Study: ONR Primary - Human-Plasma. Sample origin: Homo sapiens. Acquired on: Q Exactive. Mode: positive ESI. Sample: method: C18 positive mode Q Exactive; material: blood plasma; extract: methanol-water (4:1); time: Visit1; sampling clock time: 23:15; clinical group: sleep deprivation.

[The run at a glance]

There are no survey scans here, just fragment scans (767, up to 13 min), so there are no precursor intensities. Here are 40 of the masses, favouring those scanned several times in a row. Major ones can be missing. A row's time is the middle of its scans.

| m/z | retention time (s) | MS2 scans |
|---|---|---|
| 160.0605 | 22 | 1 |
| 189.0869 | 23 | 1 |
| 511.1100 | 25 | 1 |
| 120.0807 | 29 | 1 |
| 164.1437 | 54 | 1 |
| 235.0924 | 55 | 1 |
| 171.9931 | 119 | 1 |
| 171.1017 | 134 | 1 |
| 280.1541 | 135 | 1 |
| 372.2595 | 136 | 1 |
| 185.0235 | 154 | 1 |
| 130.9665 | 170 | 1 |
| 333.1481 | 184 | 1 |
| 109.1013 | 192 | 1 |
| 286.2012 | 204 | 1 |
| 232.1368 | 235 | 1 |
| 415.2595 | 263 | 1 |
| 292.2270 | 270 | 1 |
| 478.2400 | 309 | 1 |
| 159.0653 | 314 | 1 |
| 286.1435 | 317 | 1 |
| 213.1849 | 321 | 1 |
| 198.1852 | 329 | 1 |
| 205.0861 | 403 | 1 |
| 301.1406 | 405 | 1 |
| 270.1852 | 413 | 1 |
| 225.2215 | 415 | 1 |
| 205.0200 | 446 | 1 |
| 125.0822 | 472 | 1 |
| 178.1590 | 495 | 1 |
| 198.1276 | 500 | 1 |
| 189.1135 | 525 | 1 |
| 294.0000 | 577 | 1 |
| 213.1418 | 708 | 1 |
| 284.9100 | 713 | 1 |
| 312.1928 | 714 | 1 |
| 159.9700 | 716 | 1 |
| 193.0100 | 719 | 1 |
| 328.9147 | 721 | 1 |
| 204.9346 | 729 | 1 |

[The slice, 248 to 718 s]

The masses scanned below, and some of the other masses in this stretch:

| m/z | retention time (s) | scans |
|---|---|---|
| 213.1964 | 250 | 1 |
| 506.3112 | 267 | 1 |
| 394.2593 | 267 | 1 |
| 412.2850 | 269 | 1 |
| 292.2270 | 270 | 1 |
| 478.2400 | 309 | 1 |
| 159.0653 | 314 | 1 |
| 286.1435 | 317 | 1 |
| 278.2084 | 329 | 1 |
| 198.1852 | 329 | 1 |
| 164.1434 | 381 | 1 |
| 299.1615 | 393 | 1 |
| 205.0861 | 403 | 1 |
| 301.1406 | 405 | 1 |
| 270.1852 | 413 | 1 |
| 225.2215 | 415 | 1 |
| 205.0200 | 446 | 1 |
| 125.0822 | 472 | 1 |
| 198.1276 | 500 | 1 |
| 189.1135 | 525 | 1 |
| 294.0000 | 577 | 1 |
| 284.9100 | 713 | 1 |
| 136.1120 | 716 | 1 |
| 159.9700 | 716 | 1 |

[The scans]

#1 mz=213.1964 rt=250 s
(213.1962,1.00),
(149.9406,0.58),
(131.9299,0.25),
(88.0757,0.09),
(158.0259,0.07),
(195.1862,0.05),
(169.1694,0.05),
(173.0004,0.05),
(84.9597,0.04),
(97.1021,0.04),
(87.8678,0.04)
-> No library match. No confident formula. By mass alone: 169.1694 C10H21N2+, 88.0757 C4H10NO+.

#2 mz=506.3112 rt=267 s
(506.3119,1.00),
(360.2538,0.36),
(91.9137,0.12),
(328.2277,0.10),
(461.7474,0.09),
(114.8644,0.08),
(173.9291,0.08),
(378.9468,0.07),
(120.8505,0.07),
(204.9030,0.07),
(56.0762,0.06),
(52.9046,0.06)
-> Ion C28H44NO7+, likely [M+H]+ of C28H43NO7; structure open.

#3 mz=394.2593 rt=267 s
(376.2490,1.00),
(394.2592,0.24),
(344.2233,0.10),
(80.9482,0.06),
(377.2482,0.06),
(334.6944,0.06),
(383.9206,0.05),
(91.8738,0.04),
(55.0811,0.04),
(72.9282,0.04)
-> Ion formula probably C22H36NO5+. A better scan would help confirm this. Confidence 0.89.
Peak assignments:
- 376.2490 C22H34NO4+
- 394.2592 precursor
Ranked candidates for C22H35NO5 [M+H]+:
- CC[N+]1([O-])CC2(C)CCC(O)C34C2CC(C31)C12CCC(CC14)C(O)(CO)C2O 7%
- CCN1CC2(C)CCC(O)C34C1C(C(O)C23)C12CC(CCC14)C(O)(CO)C2O 4%
- Paniculamine, CC[N+]1([O-])CC2(C)CC(O)CC34C2CC(C31)C12CCC(CC14)C(O)(CO)C2O 4%
- not listed 85%

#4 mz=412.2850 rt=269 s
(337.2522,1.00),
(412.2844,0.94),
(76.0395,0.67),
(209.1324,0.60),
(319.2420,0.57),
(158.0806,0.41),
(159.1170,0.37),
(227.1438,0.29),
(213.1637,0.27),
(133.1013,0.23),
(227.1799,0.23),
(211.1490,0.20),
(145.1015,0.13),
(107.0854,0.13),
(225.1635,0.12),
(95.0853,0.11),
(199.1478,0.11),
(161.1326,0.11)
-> Ion C26H38NO3+, likely [M+H-2H2O]+ of C26H41NO5; structure open. Confidence 0.88. Likely class: Steroids and steroid derivatives.
Peak assignments:
- 76.0395 C2H6NO2+
- 95.0853 C7H11+
- 107.0854 C8H11+
- 133.1013 C10H13+
- 145.1015 C11H13+
- 158.0806 C7H12NO3+
- 159.1170 C12H15+
- 161.1326 C12H17+
- 199.1478 C15H19+
- 209.1324 C16H17+
- 211.1490 C16H19+
- 213.1637 C16H21+
- 225.1635 C17H21+
- 227.1438 C16H19O+
- 227.1799 C17H23+
- 319.2420 C24H31+
- 337.2522 C24H33O+
- 412.2844 precursor

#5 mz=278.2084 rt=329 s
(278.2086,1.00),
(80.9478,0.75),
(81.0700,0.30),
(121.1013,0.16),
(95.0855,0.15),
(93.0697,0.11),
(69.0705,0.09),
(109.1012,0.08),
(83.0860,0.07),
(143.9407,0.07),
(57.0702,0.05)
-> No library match. No confident formula. By mass alone: 109.1012 C8H13+, 95.0855 C7H11+, 83.0860 C6H11+, 81.0700 C6H9+, 57.0702 C4H9+.

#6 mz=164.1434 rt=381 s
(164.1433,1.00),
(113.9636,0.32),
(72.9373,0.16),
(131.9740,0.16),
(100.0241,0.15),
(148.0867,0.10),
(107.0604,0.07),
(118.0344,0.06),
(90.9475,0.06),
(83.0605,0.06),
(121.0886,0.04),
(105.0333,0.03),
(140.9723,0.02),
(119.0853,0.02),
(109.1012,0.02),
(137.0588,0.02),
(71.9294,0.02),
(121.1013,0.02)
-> Ion formula probably C11H18N+. The call may need more than this one scan.

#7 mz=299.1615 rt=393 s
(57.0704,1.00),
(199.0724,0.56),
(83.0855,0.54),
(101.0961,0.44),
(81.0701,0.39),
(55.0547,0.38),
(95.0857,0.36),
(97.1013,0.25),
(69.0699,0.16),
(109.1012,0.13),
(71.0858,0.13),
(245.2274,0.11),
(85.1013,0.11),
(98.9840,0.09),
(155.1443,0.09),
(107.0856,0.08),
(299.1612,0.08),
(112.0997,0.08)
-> [M+H]+ of C12H27O6P, probably Bis(2-butoxyethyl) hydrogen phosphate, CCCCOCCOP(=O)(O)OCCOCCCC. Confidence 0.78. Likely class: Organic phosphoric acids and derivatives.
Peak assignments:
- 55.0547 C4H7+
- 57.0704 C4H9+ (*CCCC)
- 69.0699 C5H9+
- 71.0858 C5H11+
- 81.0701 C6H9+
- 83.0855 C6H11+
- 85.1013 C6H13+
- 95.0857 C7H11+
- 97.1013 C7H13+
- 98.9840 H4O4P+
- 101.0961 C6H13O+ (*CCOCCCC)
- 107.0856 C8H11+
- 109.1012 C8H13+
- 199.0724 C6H16O5P+ (*OP(=O)(O)OCCOCCCC)
- 299.1612 precursor
Ranked candidates for C12H27O6P [M+H]+:
- Bis(2-butoxyethyl) hydrogen phosphate, CCCCOCCOP(=O)(O)OCCOCCCC 78%
- bis[2-(2-methylpropoxy)ethyl] hydrogen phosphate, CC(C)COCCOP(=O)(O)OCCOCC(C)C 5%
- not listed 17%

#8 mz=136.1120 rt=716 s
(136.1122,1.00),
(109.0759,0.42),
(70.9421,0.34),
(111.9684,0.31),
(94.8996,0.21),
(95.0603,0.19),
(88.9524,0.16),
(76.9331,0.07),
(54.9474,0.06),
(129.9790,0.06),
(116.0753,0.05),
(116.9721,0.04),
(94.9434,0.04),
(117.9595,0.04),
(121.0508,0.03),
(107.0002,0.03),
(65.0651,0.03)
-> Ion formula probably C9H14N+.

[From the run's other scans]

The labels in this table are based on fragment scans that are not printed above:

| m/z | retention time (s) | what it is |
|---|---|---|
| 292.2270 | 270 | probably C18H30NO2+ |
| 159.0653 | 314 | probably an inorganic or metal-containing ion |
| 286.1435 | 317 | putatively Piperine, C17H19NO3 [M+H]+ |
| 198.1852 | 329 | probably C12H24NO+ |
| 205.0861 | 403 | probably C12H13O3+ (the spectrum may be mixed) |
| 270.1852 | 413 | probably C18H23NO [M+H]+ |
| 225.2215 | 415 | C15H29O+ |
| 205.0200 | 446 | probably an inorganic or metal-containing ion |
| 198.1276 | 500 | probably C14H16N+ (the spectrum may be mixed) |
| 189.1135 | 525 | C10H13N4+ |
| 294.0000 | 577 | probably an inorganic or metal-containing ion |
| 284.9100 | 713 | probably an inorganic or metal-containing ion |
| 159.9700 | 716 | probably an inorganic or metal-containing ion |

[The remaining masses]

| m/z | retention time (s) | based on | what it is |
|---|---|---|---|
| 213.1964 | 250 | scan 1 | no label |
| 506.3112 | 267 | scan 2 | probably C28H43NO7 [M+H]+ |
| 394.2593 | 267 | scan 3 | tentatively C22H36NO5+ |
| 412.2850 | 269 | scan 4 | probably C26H41NO5 [M+H-2H2O]+ |
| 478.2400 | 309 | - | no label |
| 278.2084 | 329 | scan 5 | no label |
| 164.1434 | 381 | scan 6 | tentatively C11H18N+ |
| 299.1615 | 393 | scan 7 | likely Bis(2-butoxyethyl) hydrogen phosphate, C12H27O6P [M+H]+, usually a lab contaminant |
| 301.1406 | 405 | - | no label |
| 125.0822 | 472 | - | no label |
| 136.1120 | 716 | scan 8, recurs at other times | tentatively C9H14N+ (perhaps background, or a peak's tail) |